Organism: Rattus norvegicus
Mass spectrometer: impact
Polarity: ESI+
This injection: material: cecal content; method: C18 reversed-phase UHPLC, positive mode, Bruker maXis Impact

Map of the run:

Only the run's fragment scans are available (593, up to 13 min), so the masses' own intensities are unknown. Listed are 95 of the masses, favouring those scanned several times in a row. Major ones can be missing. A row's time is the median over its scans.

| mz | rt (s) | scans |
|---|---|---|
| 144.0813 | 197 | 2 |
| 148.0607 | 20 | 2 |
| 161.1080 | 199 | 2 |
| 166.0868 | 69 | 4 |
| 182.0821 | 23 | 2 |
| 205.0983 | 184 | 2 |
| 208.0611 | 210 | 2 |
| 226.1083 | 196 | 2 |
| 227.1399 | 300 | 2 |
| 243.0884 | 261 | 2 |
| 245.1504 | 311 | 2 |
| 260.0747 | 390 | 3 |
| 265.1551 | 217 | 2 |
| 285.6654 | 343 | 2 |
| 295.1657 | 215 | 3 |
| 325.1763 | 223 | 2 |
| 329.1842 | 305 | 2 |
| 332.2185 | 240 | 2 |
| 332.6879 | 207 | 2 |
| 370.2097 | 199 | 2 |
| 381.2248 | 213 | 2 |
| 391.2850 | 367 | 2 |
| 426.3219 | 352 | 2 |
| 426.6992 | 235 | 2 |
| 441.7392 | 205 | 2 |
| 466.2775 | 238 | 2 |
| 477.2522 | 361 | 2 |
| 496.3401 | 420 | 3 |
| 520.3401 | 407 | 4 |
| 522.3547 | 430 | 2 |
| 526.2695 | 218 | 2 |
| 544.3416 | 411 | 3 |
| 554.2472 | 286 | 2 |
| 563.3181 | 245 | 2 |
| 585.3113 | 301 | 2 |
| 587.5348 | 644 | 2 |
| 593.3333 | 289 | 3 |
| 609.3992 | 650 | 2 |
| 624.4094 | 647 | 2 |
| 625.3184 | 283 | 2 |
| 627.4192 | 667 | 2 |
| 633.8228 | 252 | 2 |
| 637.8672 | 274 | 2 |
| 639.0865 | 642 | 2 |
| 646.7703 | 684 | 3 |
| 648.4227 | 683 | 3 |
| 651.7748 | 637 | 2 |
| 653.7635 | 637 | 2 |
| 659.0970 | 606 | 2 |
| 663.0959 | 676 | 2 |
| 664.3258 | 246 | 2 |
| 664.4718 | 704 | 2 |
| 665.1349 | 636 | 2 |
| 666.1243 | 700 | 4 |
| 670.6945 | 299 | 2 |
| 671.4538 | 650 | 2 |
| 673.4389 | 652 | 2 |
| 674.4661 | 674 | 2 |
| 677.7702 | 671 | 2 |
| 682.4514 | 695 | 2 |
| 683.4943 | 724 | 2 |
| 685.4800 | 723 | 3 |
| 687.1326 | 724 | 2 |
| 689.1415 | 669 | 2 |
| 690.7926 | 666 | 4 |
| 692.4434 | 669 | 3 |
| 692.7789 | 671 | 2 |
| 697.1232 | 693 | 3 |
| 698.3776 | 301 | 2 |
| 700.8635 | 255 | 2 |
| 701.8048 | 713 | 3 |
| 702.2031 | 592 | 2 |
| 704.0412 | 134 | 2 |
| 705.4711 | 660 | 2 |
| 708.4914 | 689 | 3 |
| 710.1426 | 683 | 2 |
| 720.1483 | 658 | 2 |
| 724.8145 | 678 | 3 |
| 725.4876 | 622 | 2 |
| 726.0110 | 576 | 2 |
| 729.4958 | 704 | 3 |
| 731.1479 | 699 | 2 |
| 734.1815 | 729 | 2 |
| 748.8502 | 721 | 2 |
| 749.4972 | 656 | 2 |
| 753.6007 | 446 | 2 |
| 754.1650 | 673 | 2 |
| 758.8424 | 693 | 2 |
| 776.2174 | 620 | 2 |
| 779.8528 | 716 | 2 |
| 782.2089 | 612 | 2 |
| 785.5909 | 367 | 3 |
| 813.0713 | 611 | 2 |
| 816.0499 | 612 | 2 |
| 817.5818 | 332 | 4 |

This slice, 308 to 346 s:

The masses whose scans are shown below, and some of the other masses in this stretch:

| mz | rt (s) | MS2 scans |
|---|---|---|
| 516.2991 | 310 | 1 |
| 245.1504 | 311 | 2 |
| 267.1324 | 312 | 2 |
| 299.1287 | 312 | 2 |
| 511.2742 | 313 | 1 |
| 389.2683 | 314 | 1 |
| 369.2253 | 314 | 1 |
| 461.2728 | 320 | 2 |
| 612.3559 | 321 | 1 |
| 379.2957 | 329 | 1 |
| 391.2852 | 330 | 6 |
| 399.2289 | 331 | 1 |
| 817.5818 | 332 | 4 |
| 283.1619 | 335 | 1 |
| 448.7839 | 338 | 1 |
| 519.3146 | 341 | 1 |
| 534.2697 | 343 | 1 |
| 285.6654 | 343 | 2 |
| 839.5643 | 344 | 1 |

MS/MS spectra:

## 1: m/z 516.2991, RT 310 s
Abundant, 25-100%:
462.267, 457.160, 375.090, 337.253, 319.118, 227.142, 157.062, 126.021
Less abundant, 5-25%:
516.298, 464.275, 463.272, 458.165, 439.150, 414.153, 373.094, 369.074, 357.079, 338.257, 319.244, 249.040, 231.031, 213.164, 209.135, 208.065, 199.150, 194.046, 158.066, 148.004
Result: The ion is C26H46NO7S+.

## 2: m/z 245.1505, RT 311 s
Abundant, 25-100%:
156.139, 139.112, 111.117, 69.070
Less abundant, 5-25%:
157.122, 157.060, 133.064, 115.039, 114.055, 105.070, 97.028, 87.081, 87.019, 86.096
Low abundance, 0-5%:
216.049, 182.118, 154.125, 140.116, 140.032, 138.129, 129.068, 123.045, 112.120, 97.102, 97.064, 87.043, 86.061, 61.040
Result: Ion C11H21N2O4+, likely [M+H]+ of C11H20N2O4; structure open. Estimated probability 0.99. Class: Carboxylic acids and derivatives.
Possible structures for C11H20N2O4 [M+H]+ (probability):
- 2-(carbamoylcarbamoyl)-2-ethyl-3-methylhexanoic acid, CCCC(C)C(CC)(C(=O)O)C(=O)NC(N)=O 46%
- CCC(CC)C(CC)(C(=O)O)C(=O)NC(N)=O (in silico) 3%
- none of these 51%
Fragment ions:
- 69.070 C5H9+
- 86.096 C5H12N+
- 87.019 C2H3N2O2+
- 87.081 C5H11O+
- 97.028 C5H5O2+
- 105.070 C8H9+
- 111.117 C8H15+
- 114.055 C5H8NO2+
- 115.039 C5H7O3+
- 133.064 C9H9O+
- 138.129 C9H16N+
- 139.112 C9H15O+
- 156.139 C9H18NO+ (C2H3NO3 lost)
- 157.060 C6H9N2O3+ (C5H12O lost)
- 157.122 C9H17O2+ (C2H4N2O2 lost)

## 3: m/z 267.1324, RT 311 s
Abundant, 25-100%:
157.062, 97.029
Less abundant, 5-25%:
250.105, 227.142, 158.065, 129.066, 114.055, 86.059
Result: Elutes with scan 2, and together they fit one molecule, C11H20N2O4, as [M+H]+ there and [M+Na]+ here. The ion is then C11H20N2NaO4+.
Fragment ions:
- 86.059 C4H8NO+
- 97.029 C5H5O2+
- 114.055 C5H8NO2+
- 250.105 C11H17NNaO4+ (NH3 lost)

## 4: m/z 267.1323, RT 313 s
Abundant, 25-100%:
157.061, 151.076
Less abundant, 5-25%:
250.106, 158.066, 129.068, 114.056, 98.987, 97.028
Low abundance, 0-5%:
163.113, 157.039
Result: Comes out with scan 2, and together they fit one molecule, C11H20N2O4, as [M+H]+ there and [M+Na]+ here. So this ion is probably C11H20N2NaO4+.
Fragment ions:
- 97.028 C5H5O2+
- 114.056 C5H8NO2+
- 151.076 C9H11O2+
- 250.106 C11H17NNaO4+ (NH3 lost)

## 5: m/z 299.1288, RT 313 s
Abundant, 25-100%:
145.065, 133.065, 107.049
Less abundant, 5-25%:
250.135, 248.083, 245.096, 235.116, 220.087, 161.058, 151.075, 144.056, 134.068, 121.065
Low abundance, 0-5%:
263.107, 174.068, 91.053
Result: [M+H]+ of C18H18O4. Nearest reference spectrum Enterolactone, c1(CC2C(=O)OCC2Cc2cccc(O)c2)cccc(O)c1; the fit is partial, so an isomer is as likely. Belongs to Lignans, neolignans and related compounds > Furanoid lignans.
Fragment ions:
- 107.049 C7H7O+
- 121.065 C8H9O+
- 133.065 C9H9O+
- 145.065 C10H9O+
- 245.096 C18H13O+ (3 H2O lost)
- 263.107 C18H15O2+ (2 H2O lost)

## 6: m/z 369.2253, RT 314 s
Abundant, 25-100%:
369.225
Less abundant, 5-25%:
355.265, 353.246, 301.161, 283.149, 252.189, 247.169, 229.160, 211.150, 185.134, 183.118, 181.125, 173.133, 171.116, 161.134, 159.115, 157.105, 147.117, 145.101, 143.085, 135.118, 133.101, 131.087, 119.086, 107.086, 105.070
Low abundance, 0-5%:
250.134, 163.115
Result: Ion C18H34NaO6+, likely [M+Na]+ of C18H34O6; structure open. Another ion of the same compound would help confirm this. Estimated probability 0.80.
Fragment ions:
- 105.070 C8H9+
- 107.086 C8H11+
- 119.086 C9H11+
- 131.087 C10H11+
- 133.101 C10H13+
- 135.118 C10H15+
- 143.085 C11H11+
- 145.101 C11H13+
- 147.117 C11H15+
- 161.134 C12H17+
- 173.133 C13H17+
- 183.118 C14H15+
- 185.134 C14H17+
- 211.150 C16H19+
- 229.160 C16H21O+
- 301.161 C13H26NaO6+ (C5H8 lost)
- 369.225 C18H34NaO6+ precursor

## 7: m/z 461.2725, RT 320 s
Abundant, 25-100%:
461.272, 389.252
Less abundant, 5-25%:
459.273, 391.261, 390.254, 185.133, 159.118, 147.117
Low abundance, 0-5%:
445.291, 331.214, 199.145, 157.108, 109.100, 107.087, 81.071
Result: Tentatively CCCCCCOCCOCCOCCOCCOCCOCCOCCC(=O)O or a related isomer (C21H42O9, [M+Na]+). Estimated probability 0.50. Class: Carboxylic acids and derivatives.
Possible structures for C21H42O9 [M+Na]+ (probability):
- CCCCCCOCCOCCOCCOCCOCCOCCOCCC(=O)O 38%
- CC(O)COC(C)COC(C)COC(C)COC(C)COC(C)COCCC(=O)O 17%
- CC(O)COC(C)COC(C)COC(C)COC(C)COC(C)COC(C)C(=O)O (in silico) 3%
- none of these 42%
Fragment ions:
- 147.117 C11H15+
- 159.118 C12H15+
- 185.133 C14H17+
- 461.272 C21H42NaO9+ precursor

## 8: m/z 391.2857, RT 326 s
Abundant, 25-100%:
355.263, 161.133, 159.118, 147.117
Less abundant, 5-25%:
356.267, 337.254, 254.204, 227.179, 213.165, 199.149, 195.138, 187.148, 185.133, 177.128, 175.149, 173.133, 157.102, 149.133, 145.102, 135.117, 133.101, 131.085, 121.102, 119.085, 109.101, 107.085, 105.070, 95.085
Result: Ion C24H39O4+, likely [M+H]+ of C24H38O4; structure open. Estimated probability 0.81. Class: Steroids and steroid derivatives.
Possible structures (probability):
- CC(CCC(=O)O)C1CCC2C3CC(=O)C4CC(O)CCC4(C)C3CCC12C as [M+H]+ 16%
- 3beta,7beta-Dihydroxychol-5-en-24-oic Acid, CC(CCC(=O)O)C1CCC2C3C(O)C=C4CC(O)CCC4(C)C3CCC12C as [M+H]+ 6%
- Muricholic acid, CC(CCC(=O)O)C1CCC2C3C(O)C(O)C4CC(O)CCC4(C)C3CCC12C as [M+H-H2O]+ 4%
- 12alpha-hydroxy-3-oxo-5beta-cholan-24-oate, CC(CCC(=O)O)C1CCC2C3CCC4CC(=O)CCC4(C)C3CC(O)C12C as [M+H]+ 4%
- none of these 70%
Fragment ions:
- 95.085 C7H11+
- 105.070 C8H9+
- 107.085 C8H11+
- 109.101 C8H13+
- 119.085 C9H11+
- 121.102 C9H13+
- 131.085 C10H11+
- 133.101 C10H13+
- 135.117 C10H15+
- 145.102 C11H13+
- 147.117 C11H15+
- 149.133 C11H17+
- 157.102 C12H13+
- 159.118 C12H15+
- 161.133 C12H17+
- 173.133 C13H17+
- 175.149 C13H19+
- 177.128 C12H17O+
- 185.133 C14H17+
- 187.148 C14H19+
- 195.138 C12H19O2+
- 199.149 C15H19+
- 213.165 C16H21+
- 227.179 C17H23+
- 337.254 C24H33O+ (3 H2O lost)
- 355.263 C24H35O2+ (2 H2O lost)

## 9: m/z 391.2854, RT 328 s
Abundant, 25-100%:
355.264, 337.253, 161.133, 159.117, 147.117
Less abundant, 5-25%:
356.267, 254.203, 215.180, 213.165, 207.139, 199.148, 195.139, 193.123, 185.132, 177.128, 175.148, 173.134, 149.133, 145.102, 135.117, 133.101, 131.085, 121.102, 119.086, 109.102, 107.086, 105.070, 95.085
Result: Ion C24H39O4+, likely [M+H]+ of C24H38O4; structure open. Estimated probability 0.81. Class: Steroids and steroid derivatives.
Possible structures (probability):
- CC(CCC(=O)O)C1CCC2C3CC(=O)C4CC(O)CCC4(C)C3CCC12C as [M+H]+ 16%
- 3beta,7beta-Dihydroxychol-5-en-24-oic Acid, CC(CCC(=O)O)C1CCC2C3C(O)C=C4CC(O)CCC4(C)C3CCC12C as [M+H]+ 6%
- Muricholic acid, CC(CCC(=O)O)C1CCC2C3C(O)C(O)C4CC(O)CCC4(C)C3CCC12C as [M+H-H2O]+ 4%
- 12alpha-hydroxy-3-oxo-5beta-cholan-24-oate, CC(CCC(=O)O)C1CCC2C3CCC4CC(=O)CCC4(C)C3CC(O)C12C as [M+H]+ 4%
- none of these 70%
Fragment ions:
- 95.085 C7H11+
- 105.070 C8H9+
- 107.086 C8H11+
- 109.102 C8H13+
- 119.086 C9H11+
- 121.102 C9H13+
- 131.085 C10H11+
- 133.101 C10H13+
- 135.117 C10H15+
- 145.102 C11H13+
- 147.117 C11H15+
- 149.133 C11H17+
- 159.117 C12H15+
- 161.133 C12H17+
- 173.134 C13H17+
- 175.148 C13H19+
- 177.128 C12H17O+
- 185.132 C14H17+
- 193.123 C12H17O2+
- 195.139 C12H19O2+
- 199.148 C15H19+
- 207.139 C13H19O2+
- 213.165 C16H21+
- 215.180 C16H23+
- 337.253 C24H33O+ (3 H2O lost)
- 355.264 C24H35O2+ (2 H2O lost)

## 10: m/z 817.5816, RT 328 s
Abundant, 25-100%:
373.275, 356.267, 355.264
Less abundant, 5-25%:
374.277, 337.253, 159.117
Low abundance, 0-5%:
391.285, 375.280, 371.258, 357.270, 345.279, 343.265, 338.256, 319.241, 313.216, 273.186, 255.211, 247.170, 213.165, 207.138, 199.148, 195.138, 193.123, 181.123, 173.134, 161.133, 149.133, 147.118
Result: The ion is C48H81O10+. Estimated probability 1.00. Class: Steroids and steroid derivatives.
Fragment ions:
- 159.117 C12H15+
- 337.253 C24H33O+
- 355.264 C24H35O2+
- 373.275 C24H37O3+

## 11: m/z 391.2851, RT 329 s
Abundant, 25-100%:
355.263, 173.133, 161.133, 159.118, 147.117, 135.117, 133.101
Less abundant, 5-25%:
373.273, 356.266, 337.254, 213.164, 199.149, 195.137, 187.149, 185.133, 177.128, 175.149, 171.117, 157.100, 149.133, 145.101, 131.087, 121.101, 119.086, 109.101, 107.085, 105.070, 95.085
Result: Ion C24H39O4+, likely [M+H]+ of C24H38O4; structure open. Estimated probability 0.81. Class: Steroids and steroid derivatives.
Possible structures (probability):
- CC(CCC(=O)O)C1CCC2C3CC(=O)C4CC(O)CCC4(C)C3CCC12C as [M+H]+ 16%
- 3beta,7beta-Dihydroxychol-5-en-24-oic Acid, CC(CCC(=O)O)C1CCC2C3C(O)C=C4CC(O)CCC4(C)C3CCC12C as [M+H]+ 6%
- Muricholic acid, CC(CCC(=O)O)C1CCC2C3C(O)C(O)C4CC(O)CCC4(C)C3CCC12C as [M+H-H2O]+ 4%
- 12alpha-hydroxy-3-oxo-5beta-cholan-24-oate, CC(CCC(=O)O)C1CCC2C3CCC4CC(=O)CCC4(C)C3CC(O)C12C as [M+H]+ 4%
- none of these 70%
Fragment ions:
- 95.085 C7H11+
- 105.070 C8H9+
- 107.085 C8H11+
- 109.101 C8H13+
- 119.086 C9H11+
- 121.101 C9H13+
- 131.087 C10H11+
- 133.101 C10H13+
- 135.117 C10H15+
- 145.101 C11H13+
- 147.117 C11H15+
- 149.133 C11H17+
- 157.100 C12H13+
- 159.118 C12H15+
- 161.133 C12H17+
- 171.117 C13H15+
- 173.133 C13H17+
- 175.149 C13H19+
- 177.128 C12H17O+
- 185.133 C14H17+
- 187.149 C14H19+
- 195.137 C12H19O2+
- 199.149 C15H19+
- 213.164 C16H21+
- 337.254 C24H33O+ (3 H2O lost)
- 355.263 C24H35O2+ (2 H2O lost)
- 373.273 C24H37O3+ (H2O lost)

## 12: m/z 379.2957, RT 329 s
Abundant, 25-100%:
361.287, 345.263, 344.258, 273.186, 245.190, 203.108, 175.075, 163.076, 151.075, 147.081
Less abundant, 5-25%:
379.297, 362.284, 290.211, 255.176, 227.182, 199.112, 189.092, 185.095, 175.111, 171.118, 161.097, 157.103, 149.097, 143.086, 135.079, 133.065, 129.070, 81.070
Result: Ion C22H39N2O3+, likely [M+H]+ of C22H38N2O3; structure open. Estimated probability 0.77.
Fragment ions:
- 81.070 C6H9+
- 129.070 C10H9+
- 133.065 C9H9O+
- 135.079 C9H11O+
- 143.086 C11H11+
- 147.081 C10H11O+
- 149.097 C10H13O+
- 151.075 C9H11O2+
- 157.103 C12H13+
- 161.097 C11H13O+
- 163.076 C10H11O2+
- 171.118 C13H15+
- 175.075 C11H11O2+
- 175.111 C12H15O+
- 185.095 C13H13O+
- 189.092 C12H13O2+
- 199.112 C14H15O+
- 203.108 C13H15O2+
- 245.190 C17H25O+
- 290.211 C18H28NO2+ (C4H11NO lost)
- 344.258 C22H34NO2+ (H2O + NH3 lost)
- 361.287 C22H37N2O2+ (H2O lost)
- 379.297 C22H39N2O3+ precursor

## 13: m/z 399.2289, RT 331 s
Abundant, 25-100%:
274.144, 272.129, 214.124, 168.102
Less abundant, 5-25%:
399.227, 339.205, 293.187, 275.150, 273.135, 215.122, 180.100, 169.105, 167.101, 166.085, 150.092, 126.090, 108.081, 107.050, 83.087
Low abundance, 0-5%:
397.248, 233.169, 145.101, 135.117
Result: Ion C23H31N2O4+, likely [M+H]+ of C23H30N2O4; structure open. Estimated probability 0.94.
Fragment ions:
- 83.087 C6H11+
- 107.050 C7H7O+
- 108.081 C7H10N+
- 126.090 C7H12NO+
- 145.101 C11H13+
- 150.092 C9H12NO+
- 168.102 C9H14NO2+
- 214.124 C14H16NO+
- 272.129 C16H18NO3+
- 274.144 C16H20NO3+
- 293.187 C16H25N2O3+
- 339.205 C21H27N2O2+ (C2H4O2 lost)
- 399.227 C23H31N2O4+ precursor

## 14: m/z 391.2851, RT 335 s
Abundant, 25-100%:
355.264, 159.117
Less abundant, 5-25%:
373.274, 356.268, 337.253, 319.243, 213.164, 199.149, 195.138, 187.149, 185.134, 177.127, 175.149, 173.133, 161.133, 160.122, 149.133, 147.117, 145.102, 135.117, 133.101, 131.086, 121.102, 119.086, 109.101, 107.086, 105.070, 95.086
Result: The ion is C24H39O4+. Estimated probability 1.00. Class: Steroids and steroid derivatives.
Fragment ions:
- 95.086 C7H11+
- 105.070 C8H9+
- 107.086 C8H11+
- 109.101 C8H13+
- 119.086 C9H11+
- 121.102 C9H13+
- 131.086 C10H11+
- 133.101 C10H13+
- 135.117 C10H15+
- 145.102 C11H13+
- 147.117 C11H15+
- 149.133 C11H17+
- 159.117 C12H15+
- 161.133 C12H17+
- 173.133 C13H17+
- 175.149 C13H19+
- 177.127 C12H17O+
- 185.134 C14H17+
- 187.149 C14H19+
- 195.138 C12H19O2+
- 199.149 C15H19+
- 213.164 C16H21+
- 319.243 C24H31+
- 337.253 C24H33O+ (3 H2O lost)
- 355.264 C24H35O2+ (2 H2O lost)
- 373.274 C24H37O3+ (H2O lost)

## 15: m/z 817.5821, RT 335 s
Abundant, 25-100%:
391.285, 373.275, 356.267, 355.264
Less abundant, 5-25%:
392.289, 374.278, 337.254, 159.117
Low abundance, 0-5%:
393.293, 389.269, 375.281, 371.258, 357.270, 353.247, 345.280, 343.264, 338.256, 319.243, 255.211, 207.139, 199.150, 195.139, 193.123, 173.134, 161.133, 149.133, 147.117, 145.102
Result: The ion is C48H81O10+. Estimated probability 1.00. Class: Steroids and steroid derivatives.
Fragment ions:
- 159.117 C12H15+
- 337.254 C24H33O+
- 355.264 C24H35O2+
- 373.275 C24H37O3+
- 391.285 C24H39O4+

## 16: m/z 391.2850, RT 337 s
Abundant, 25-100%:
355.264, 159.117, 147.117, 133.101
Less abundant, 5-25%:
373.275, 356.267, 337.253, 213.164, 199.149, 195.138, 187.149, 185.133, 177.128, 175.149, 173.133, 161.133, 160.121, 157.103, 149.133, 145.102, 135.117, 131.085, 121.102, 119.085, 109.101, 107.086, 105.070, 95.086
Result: The ion is C24H39O4+. Estimated probability 1.00. Class: Steroids and steroid derivatives.
Fragment ions:
- 95.086 C7H11+
- 105.070 C8H9+
- 107.086 C8H11+
- 109.101 C8H13+
- 119.085 C9H11+
- 121.102 C9H13+
- 131.085 C10H11+
- 133.101 C10H13+
- 135.117 C10H15+
- 145.102 C11H13+
- 147.117 C11H15+
- 149.133 C11H17+
- 157.103 C12H13+
- 159.117 C12H15+
- 161.133 C12H17+
- 173.133 C13H17+
- 175.149 C13H19+
- 177.128 C12H17O+
- 185.133 C14H17+
- 187.149 C14H19+
- 195.138 C12H19O2+
- 199.149 C15H19+
- 213.164 C16H21+
- 337.253 C24H33O+ (3 H2O lost)
- 355.264 C24H35O2+ (2 H2O lost)
- 373.275 C24H37O3+ (H2O lost)

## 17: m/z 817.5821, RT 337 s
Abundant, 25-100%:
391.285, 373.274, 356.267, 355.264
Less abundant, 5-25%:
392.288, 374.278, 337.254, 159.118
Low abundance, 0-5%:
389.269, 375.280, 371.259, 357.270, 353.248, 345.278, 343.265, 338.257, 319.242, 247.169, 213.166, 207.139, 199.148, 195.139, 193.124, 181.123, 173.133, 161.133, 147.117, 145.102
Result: The ion is C48H81O10+. Estimated probability 1.00. Class: Steroids and steroid derivatives.
Fragment ions:
- 159.118 C12H15+
- 337.254 C24H33O+
- 355.264 C24H35O2+
- 373.274 C24H37O3+
- 391.285 C24H39O4+

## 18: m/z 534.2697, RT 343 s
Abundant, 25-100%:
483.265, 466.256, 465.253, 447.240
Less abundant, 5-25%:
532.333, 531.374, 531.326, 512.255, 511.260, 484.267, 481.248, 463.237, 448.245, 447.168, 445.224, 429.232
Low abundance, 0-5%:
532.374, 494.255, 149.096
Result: Ranked ion formulas (unconfirmed): C28H40NO9+ 0.10.

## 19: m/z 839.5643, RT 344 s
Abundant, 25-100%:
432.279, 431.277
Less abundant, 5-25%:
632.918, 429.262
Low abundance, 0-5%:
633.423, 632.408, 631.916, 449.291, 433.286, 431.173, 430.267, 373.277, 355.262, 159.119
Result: The ion is C48H80NaO10+. This scan alone may not settle the call. Estimated probability 0.95.

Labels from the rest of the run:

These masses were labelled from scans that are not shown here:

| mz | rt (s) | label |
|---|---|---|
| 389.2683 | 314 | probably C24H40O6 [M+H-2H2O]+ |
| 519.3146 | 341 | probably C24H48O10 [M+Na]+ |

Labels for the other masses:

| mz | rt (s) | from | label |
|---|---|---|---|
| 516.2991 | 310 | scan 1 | probably C26H46NO7S+ |
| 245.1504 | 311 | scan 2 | probably C11H20N2O4 [M+H]+ |
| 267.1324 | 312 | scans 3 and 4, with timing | probably [M+Na]+ of the molecule that gives 245.1504 (C11H20N2O4) |
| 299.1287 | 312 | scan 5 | tentatively Enterolactone or an isomer, C18H18O4 [M+H]+ |
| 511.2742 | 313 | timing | probably [2M+Na]+ of the molecule that gives 245.1504 (C11H20N2O4) |
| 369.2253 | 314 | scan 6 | probably C18H34O6 [M+Na]+ |
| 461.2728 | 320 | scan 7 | tentatively CCCCCCOCCOCCOCCOCCOCCOCCOCCC(=O)O or an isomer, C21H42O9 [M+Na]+, usually a lab contaminant |
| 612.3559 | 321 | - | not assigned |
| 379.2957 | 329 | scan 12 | probably C22H38N2O3 [M+H]+ |
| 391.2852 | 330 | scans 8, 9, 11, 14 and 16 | probably C24H38O4 [M+H]+ |
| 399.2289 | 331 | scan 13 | probably C23H30N2O4 [M+H]+ |
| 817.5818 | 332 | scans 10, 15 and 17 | C48H81O10+ |
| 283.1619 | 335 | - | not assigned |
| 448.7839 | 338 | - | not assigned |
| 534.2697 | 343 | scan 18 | not assigned |
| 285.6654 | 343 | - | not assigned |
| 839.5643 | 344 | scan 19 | probably C48H80NaO10+ |

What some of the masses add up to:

- At 311 s, 3 masses probably come from one molecule, C11H20N2O4: 245.1504 [M+H]+, 267.1324 [M+Na]+ and 511.2742 [2M+Na]+.